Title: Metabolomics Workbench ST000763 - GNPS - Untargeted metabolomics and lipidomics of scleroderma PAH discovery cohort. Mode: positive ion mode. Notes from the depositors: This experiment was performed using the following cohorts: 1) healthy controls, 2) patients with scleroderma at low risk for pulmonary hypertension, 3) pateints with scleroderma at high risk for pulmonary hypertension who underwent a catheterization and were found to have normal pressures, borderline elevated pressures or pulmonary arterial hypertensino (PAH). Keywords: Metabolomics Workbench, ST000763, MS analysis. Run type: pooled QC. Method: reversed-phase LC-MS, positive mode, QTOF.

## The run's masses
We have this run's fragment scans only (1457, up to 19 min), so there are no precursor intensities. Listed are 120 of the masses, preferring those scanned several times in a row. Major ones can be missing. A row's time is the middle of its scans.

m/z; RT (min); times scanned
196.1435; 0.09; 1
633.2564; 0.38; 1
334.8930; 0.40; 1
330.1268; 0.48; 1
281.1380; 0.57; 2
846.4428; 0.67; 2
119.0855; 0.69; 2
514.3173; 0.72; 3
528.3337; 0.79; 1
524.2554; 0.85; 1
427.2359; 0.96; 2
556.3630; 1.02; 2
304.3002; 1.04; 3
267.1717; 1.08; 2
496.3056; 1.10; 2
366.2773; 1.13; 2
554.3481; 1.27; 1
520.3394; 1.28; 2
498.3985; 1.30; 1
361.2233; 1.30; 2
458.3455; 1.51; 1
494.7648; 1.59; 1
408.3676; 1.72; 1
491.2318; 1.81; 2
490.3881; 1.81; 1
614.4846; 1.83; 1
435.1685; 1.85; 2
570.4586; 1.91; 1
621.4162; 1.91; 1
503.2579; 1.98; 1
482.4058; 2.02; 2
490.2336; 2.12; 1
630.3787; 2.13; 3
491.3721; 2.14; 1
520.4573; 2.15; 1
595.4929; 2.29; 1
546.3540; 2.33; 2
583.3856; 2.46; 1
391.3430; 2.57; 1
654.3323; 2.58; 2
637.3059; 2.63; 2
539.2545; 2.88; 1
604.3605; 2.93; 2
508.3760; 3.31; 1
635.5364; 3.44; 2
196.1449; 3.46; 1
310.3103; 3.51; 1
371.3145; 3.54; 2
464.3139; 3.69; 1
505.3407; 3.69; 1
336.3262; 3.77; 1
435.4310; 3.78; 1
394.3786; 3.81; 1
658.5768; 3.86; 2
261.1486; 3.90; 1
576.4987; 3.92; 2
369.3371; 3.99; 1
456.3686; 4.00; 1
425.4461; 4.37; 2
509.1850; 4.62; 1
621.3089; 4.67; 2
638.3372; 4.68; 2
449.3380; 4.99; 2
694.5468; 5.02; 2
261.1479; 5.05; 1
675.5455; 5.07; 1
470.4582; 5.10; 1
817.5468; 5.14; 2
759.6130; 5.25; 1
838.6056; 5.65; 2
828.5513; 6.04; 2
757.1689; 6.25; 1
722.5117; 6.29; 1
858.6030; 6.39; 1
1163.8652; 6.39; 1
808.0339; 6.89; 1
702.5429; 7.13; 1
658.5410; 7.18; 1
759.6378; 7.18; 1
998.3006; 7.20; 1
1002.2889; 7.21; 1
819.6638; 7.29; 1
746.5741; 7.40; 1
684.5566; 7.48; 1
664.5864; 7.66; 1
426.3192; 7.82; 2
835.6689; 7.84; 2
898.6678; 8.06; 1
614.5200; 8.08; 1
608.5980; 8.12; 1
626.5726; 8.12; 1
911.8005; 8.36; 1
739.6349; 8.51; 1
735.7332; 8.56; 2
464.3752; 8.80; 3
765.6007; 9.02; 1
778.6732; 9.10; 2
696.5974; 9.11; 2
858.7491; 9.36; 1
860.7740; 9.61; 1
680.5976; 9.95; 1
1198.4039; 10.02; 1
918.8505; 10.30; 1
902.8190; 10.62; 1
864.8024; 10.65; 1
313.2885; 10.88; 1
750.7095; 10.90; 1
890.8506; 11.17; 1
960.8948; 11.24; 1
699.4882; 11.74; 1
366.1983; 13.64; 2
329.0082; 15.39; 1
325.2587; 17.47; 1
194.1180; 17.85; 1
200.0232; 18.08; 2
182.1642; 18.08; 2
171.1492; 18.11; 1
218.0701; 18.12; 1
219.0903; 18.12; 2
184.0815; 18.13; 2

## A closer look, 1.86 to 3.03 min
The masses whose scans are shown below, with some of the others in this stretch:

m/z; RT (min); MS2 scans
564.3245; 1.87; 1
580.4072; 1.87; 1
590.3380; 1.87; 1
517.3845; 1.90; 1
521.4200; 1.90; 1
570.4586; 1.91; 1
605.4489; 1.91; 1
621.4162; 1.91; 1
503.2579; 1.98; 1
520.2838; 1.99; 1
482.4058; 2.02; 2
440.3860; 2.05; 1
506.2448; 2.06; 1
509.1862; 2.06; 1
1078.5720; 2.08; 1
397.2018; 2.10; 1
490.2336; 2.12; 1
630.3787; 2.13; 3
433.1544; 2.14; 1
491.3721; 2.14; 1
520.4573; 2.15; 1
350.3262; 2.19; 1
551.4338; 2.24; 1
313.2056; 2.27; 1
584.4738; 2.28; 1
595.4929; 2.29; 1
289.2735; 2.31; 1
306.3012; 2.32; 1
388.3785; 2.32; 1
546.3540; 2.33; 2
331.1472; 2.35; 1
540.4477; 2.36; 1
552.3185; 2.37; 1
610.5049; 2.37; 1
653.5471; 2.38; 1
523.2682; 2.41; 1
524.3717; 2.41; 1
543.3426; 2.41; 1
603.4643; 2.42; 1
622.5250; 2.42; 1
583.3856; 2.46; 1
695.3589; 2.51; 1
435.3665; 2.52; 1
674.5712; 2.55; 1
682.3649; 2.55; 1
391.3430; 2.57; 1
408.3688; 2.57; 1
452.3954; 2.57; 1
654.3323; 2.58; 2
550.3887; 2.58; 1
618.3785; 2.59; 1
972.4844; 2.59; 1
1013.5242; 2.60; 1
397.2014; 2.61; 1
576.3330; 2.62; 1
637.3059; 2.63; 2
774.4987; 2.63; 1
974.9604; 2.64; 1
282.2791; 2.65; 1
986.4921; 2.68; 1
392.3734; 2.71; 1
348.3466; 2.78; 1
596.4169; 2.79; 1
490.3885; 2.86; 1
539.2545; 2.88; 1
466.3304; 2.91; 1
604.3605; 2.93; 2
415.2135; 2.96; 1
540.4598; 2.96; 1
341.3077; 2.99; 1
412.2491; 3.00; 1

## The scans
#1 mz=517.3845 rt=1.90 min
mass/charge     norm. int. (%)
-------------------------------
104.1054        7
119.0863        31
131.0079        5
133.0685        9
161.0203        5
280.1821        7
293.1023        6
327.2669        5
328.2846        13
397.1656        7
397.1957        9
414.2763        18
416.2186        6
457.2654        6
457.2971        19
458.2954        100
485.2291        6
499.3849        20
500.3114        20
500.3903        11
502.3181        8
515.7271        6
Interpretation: Ion formula probably C30H54NaO5+. This ion alone may not settle the call.

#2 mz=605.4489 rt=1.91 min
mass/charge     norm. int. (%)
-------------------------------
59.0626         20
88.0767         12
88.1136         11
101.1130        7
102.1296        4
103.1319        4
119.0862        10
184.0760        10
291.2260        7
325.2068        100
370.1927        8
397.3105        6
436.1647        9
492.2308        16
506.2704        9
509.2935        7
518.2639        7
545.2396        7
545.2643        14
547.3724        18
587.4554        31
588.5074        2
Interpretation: Small ions: 119.0862 C9H11+, 88.0767 C4H10NO+. No confident formula. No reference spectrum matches.

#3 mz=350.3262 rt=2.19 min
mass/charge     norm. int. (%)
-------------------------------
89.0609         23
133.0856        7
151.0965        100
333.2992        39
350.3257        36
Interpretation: Tentatively 2-[2-(2-tridecoxyethoxy)ethoxy]ethanol, CCCCCCCCCCCCCOCCOCCOCCO or a related isomer (C19H40O4, [M+NH4]+). (p = 0.51).
Annotated peaks: 350.3257: C19H44NO4+ (precursor); 333.2992: C19H41O4+ (loss of NH3); 151.0965: C6H15O4+

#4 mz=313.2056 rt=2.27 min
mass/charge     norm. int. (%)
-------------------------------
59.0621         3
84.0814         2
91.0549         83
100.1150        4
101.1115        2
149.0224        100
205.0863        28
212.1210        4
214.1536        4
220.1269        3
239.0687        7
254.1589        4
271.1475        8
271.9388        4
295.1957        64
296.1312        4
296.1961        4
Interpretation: Losses from the precursor: H2O to 295.1957. Small ions: 91.0549 C7H7+. Possible markers: 91.0549 (benzyl or tropylium). No confident formula. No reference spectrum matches.

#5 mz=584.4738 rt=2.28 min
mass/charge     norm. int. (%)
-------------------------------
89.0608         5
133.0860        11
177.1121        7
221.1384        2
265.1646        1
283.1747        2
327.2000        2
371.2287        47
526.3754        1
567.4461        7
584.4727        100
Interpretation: Tentatively CCCCCCCCCCCCCCOCCOCCOCCOCCOCCOCCOCCOCCO or a related isomer (C30H62O9, [M+NH4]+). (p = 0.51).
Structure candidates for C30H62O9 [M+NH4]+, most likely first: 0.39 CCCCCCCCCCCCCCOCCOCCOCCOCCOCCOCCOCCOCCO; 0.05 CCCCCCCCCCCCC(C)OCCOCCOCCOCCOCCOCCOCCOCCO (in silico); 0.56 none of these
Annotated peaks: 584.4727: C30H66NO9+ (precursor); 567.4461: C30H63O9+ (loss of NH3); 371.2287: C16H35O9+; 327.2000: C14H31O8+; 177.1121: C8H17O4+; 133.0860: C6H13O3+; 89.0608: C4H9O2+

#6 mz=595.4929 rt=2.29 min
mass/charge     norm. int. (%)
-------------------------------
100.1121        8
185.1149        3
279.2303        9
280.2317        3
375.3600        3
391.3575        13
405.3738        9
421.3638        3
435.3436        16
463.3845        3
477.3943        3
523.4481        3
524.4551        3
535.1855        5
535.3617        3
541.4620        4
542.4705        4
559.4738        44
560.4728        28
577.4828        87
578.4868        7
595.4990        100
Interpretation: Losses from the precursor: H2O to 577.4828, 2 H2O to 559.4738. Small ions: 100.1121 C6H14N+. No confident formula. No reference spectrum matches.

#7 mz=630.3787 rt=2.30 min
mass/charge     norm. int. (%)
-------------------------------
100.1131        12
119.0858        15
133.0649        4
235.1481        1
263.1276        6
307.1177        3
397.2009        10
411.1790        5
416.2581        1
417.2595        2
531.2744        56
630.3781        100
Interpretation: Small ions: 119.0858 C9H11+, 100.1131 C6H14N+. Ranked ion formulas (unconfirmed): C32H57NO9P+ 0.45; C39H52NO6+ 0.11. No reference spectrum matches.

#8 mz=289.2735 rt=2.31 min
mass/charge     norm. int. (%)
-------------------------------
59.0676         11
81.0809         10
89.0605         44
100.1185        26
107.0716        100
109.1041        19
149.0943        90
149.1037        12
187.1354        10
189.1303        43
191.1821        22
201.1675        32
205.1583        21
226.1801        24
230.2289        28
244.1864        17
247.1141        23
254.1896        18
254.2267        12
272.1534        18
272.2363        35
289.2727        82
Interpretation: Ion formula probably C17H37O3+. This scan alone may not settle the call.

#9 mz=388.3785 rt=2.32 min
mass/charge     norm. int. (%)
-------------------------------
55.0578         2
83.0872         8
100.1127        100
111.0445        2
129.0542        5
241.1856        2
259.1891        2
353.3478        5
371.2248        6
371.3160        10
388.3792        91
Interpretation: Ion formula probably C23H50NO3+. (p = 0.64).
Annotated peaks: 388.3792: C23H50NO3+ (precursor); 100.1127: C6H14N+

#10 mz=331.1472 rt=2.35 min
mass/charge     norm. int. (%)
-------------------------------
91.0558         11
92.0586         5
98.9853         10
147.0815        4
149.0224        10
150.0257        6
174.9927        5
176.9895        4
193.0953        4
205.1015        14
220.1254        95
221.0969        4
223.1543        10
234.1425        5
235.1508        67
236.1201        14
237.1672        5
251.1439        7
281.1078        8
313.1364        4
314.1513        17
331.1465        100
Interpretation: Ranked ion formulas (unconfirmed): C18H20FN2O3+ 0.47. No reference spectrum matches.

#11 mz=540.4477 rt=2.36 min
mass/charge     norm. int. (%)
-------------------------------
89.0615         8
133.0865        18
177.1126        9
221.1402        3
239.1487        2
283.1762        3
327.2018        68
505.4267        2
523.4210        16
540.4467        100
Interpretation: C28H62NO8+; most likely C28H58O8 as [M+NH4]+. No structure assigned. (p = 0.87).
Structure candidates for C28H58O8 [M+NH4]+, most likely first: 0.26 CCCCCCCCCCCCCCOCCOCCOCCOCCOCCOCCOCCO; 0.06 CCCCCCCCCCCCC(C)OCCOCCOCCOCCOCCOCCOCCO (in silico); 0.68 none of these
Annotated peaks: 540.4467: C28H62NO8+ (precursor); 523.4210: C28H59O8+ (loss of NH3); 327.2018: C14H31O8+; 283.1762: C12H27O7+

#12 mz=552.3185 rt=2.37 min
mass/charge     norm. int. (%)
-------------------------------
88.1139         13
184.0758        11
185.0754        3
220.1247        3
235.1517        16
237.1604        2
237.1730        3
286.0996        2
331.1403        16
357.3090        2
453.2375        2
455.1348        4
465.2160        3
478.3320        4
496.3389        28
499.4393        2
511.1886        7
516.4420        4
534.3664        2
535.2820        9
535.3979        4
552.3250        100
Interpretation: No confident formula. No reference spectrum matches.

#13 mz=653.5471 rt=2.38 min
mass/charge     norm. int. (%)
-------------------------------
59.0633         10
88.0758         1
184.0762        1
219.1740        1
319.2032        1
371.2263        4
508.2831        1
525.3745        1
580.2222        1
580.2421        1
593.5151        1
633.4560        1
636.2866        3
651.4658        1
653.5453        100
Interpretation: The ion is C38H73N2O6+. This ion alone may not settle the call.

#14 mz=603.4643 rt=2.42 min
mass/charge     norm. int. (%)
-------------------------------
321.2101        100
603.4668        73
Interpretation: Ranked ion formulas (unconfirmed): C34H67O6S+ 0.10. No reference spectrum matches.

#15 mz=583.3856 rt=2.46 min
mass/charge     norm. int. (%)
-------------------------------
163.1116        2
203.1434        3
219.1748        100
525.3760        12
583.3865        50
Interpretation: Ion formula probably C33H51N4O5+. (p = 0.57).
Structure candidates for C33H47N3O5 [M+NH4]+, most likely first: 0.46 CC(C)(C)c1cc(Cn2c(=O)[nH]c(=O)n(Cc3cc(C(C)(C)C)c(O)c(C(C)(C)C)c3)c2=O)cc(C(C)(C)C)c1O; 0.54 none of these
Annotated peaks: 583.3865: C33H51N4O5+ (precursor); 219.1748: C15H23O+

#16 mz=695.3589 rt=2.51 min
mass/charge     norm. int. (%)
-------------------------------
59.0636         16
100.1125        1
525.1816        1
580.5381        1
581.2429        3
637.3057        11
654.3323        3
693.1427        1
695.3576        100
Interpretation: Ion formula probably C35H57N2O8P2+. This ion alone may not settle the call. (p = 0.75).
Annotated peaks: 695.3576: C35H57N2O8P2+ (precursor); 654.3323: C33H54NO8P2+ (loss of C2H3N); 637.3057: C33H51O8P2+ (loss of C2H6N2); 581.2429: C29H43O8P2+; 525.1816: C25H35O8P2+; 100.1125: C6H14N+

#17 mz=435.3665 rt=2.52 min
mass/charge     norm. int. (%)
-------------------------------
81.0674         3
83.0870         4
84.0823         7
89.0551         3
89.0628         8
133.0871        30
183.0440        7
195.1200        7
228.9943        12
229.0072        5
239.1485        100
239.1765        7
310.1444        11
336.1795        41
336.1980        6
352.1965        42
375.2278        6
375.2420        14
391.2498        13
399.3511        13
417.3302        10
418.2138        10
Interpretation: The ion is C24H51O6+. This scan alone may not settle the call.

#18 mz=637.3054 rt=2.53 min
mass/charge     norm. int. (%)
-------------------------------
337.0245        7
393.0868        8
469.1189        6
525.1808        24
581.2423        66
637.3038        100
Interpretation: Ion formula probably C33H51O8P2+. This ion alone may not settle the call. (p = 0.76).
Annotated peaks: 637.3038: C33H51O8P2+ (precursor); 581.2423: C29H43O8P2+ (loss of C4H8); 525.1808: C25H35O8P2+; 469.1189: C21H27O8P2+; 393.0868: C15H23O8P2+

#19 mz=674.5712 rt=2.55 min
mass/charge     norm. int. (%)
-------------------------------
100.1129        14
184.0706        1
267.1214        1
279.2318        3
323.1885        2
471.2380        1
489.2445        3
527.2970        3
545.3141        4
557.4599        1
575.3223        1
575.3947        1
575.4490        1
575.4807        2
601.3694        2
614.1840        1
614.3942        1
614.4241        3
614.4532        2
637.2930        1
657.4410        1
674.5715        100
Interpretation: Ion formula probably C42H76NO5+. This scan alone may not settle the call.

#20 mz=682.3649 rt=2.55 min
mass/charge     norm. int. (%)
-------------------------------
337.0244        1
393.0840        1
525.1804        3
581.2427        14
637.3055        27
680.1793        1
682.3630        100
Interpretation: Losses from the precursor: C2H7N to 637.3055. Ranked ion formulas (unconfirmed): C31H56NO15+ 0.38. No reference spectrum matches.

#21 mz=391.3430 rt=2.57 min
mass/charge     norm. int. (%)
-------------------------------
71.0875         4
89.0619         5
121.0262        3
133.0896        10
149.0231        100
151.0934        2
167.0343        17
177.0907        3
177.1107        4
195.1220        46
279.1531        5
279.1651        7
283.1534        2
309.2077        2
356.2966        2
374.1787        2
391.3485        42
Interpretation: The ion is C22H47O5+. This scan alone may not settle the call.

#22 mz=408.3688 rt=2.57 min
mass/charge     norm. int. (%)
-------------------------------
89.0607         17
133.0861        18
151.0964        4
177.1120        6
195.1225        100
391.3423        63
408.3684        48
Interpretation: Tentatively 2-[2-[2-(2-tetradecoxyethoxy)ethoxy]ethoxy]ethanol, CCCCCCCCCCCCCCOCCOCCOCCOCCO or a related isomer (C22H46O5, [M+NH4]+). (p = 0.51). Class: Organooxygen compounds.
Annotated peaks: 408.3684: C22H50NO5+ (precursor); 391.3423: C22H47O5+ (loss of NH3); 195.1225: C8H19O5+; 151.0964: C6H15O4+

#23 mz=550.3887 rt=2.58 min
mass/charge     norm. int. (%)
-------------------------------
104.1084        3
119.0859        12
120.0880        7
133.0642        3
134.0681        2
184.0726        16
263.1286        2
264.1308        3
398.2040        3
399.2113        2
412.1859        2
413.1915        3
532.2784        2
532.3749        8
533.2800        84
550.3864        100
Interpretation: The ion is C28H57NO7P+.

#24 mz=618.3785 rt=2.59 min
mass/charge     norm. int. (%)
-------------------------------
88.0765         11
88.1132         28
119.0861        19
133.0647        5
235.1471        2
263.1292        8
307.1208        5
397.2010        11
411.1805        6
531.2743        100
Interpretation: Ion formula probably C29H58NNaO9P+. This ion alone may not settle the call.

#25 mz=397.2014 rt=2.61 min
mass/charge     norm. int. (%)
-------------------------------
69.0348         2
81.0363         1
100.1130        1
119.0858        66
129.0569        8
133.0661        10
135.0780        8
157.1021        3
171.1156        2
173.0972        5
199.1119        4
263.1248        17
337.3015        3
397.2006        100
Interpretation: The ion is C24H29O5+. This scan alone may not settle the call. (p = 0.96).
Annotated peaks: 397.2006: C24H29O5+ (precursor); 199.1119: C14H15O+; 173.0972: C12H13O+; 157.1021: C12H13+; 119.0858: C9H11+

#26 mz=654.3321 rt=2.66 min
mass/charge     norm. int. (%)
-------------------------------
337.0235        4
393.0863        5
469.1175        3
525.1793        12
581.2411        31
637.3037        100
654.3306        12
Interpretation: Tentatively CC(C)(C)c1ccc(OP2(=O)OCC3(CO2)COP(=O)(Oc2ccc(C(C)(C)C)cc2C(C)(C)C)OC3)c(C(C)(C)C)c1 (C33H50O8P2, [M+NH4]+). (p = 0.63).
Structure candidates for C33H50O8P2 [M+NH4]+, most likely first: 0.63 CC(C)(C)c1ccc(OP2(=O)OCC3(CO2)COP(=O)(Oc2ccc(C(C)(C)C)cc2C(C)(C)C)OC3)c(C(C)(C)C)c1; 0.37 none of these
Annotated peaks: 654.3306: C33H54NO8P2+ (precursor); 637.3037: C33H51O8P2+ (loss of NH3); 581.2411: C29H43O8P2+ (loss of C4H11N); 525.1793: C25H35O8P2+; 393.0863: C15H23O8P2+

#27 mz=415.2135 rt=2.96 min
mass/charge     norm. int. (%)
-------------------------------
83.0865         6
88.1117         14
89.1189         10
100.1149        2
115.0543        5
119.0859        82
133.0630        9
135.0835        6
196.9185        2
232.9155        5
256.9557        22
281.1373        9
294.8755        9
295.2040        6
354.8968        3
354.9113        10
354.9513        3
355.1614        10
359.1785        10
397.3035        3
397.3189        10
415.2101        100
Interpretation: Ion formula probably C24H31O6+. This ion alone may not settle the call.

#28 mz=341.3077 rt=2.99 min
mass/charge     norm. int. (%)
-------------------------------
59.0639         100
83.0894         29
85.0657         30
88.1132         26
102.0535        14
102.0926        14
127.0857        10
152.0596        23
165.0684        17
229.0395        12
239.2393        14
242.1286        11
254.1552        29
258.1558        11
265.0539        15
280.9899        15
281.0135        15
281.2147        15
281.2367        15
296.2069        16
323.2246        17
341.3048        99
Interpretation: Small ions: 88.1132 C5H14N+, 85.0657 C5H9O+. No confident formula. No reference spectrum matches.

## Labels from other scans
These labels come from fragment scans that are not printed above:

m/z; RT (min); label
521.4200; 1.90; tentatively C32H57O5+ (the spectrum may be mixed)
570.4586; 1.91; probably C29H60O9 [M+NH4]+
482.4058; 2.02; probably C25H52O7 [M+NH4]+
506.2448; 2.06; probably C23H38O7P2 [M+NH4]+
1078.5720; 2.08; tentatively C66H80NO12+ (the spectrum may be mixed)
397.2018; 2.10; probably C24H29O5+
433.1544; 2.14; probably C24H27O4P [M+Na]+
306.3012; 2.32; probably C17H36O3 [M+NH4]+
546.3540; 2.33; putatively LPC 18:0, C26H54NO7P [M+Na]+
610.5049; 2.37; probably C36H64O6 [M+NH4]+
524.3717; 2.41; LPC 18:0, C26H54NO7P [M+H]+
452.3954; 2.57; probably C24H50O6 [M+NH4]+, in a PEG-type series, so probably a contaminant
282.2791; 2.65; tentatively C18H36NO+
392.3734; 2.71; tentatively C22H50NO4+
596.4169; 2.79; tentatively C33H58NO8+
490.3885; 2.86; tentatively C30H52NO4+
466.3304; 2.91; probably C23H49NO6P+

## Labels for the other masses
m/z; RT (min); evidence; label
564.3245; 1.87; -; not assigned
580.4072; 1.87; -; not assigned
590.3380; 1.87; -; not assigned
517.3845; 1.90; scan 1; tentatively C30H54NaO5+
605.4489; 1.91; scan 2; not assigned
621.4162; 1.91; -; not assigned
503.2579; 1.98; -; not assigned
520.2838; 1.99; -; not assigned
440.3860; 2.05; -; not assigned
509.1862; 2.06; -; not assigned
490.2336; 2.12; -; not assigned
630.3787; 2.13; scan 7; not assigned
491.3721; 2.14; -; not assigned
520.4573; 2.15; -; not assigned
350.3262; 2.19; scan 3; tentatively 2-[2-(2-tridecoxyethoxy)ethoxy]ethanol or an isomer, C19H40O4 [M+NH4]+, usually a lab contaminant
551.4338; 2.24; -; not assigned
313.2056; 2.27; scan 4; not assigned
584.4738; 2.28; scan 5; tentatively CCCCCCCCCCCCCCOCCOCCOCCOCCOCCOCCOCCOCCO or an isomer, C30H62O9 [M+NH4]+, usually a lab contaminant
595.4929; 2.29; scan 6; not assigned
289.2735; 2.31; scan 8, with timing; probably [M+H]+ of the molecule that gives 306.3012 (C17H36O3)
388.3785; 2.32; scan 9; tentatively C23H50NO3+
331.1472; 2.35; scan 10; not assigned
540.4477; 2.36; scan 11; probably C28H58O8 [M+NH4]+, in a PEG-type series, so probably a contaminant
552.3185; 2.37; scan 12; not assigned
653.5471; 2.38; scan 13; probably C38H73N2O6+
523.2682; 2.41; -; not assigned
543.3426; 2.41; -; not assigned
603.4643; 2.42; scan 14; not assigned
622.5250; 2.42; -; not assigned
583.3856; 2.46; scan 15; tentatively C33H51N4O5+
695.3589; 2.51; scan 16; tentatively C35H57N2O8P2+
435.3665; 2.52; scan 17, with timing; probably [M+H]+ of the molecule that gives 452.3954 (C24H50O6), in a PEG-type series, so probably a contaminant
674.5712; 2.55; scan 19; tentatively C42H76NO5+
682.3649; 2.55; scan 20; not assigned
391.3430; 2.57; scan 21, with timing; probably [M+H]+ of the molecule that gives 408.3688 (C22H46O5), usually a lab contaminant
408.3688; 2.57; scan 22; tentatively 2-[2-[2-(2-tetradecoxyethoxy)ethoxy]ethoxy]ethanol or an isomer, C22H46O5 [M+NH4]+, usually a lab contaminant
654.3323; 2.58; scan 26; tentatively CC(C)(C)c1ccc(OP2(=O)OCC3(CO2)COP(=O)(Oc2ccc(C(C)(C)C)cc2C(C)(C)C)OC3)c(C(C)(C)C)c1, C33H50O8P2 [M+NH4]+, usually a lab contaminant
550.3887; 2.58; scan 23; probably C28H57NO7P+
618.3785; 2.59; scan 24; tentatively C29H58NNaO9P+
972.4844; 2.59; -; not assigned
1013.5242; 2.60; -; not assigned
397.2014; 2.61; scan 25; probably C24H29O5+
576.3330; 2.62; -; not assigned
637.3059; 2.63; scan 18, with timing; probably [M+H]+ of the molecule that gives 654.3323 (C33H50O8P2), usually a lab contaminant
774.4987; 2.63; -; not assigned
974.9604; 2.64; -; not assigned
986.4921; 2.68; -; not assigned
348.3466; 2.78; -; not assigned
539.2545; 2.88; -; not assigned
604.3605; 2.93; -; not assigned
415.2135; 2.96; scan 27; tentatively C24H31O6+
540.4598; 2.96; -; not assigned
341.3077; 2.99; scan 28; not assigned
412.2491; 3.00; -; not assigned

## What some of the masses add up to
- At 2.32 min, 2 masses probably come from one molecule, C17H36O3: 306.3012 [M+NH4]+ and 289.2735 [M+H]+.
- At 2.57 min, 2 masses probably come from one molecule, tentatively 2-[2-[2-(2-tetradecoxyethoxy)ethoxy]ethoxy]ethanol or an isomer (C22H46O5), usually a lab contaminant: 408.3688 [M+NH4]+ and 391.3430 [M+H]+.
- At 2.57 min, 2 masses probably come from one molecule, C24H50O6, in a PEG-type series, so probably a contaminant: 452.3954 [M+NH4]+ and 435.3665 [M+H]+.
- At 2.58 min, 2 masses probably come from one molecule, tentatively CC(C)(C)c1ccc(OP2(=O)OCC3(CO2)COP(=O)(Oc2ccc(C(C)(C)C)cc2C(C)(C)C)OC3)c(C(C)(C)C)c1 (C33H50O8P2), usually a lab contaminant: 654.3323 [M+NH4]+ and 637.3059 [M+H]+.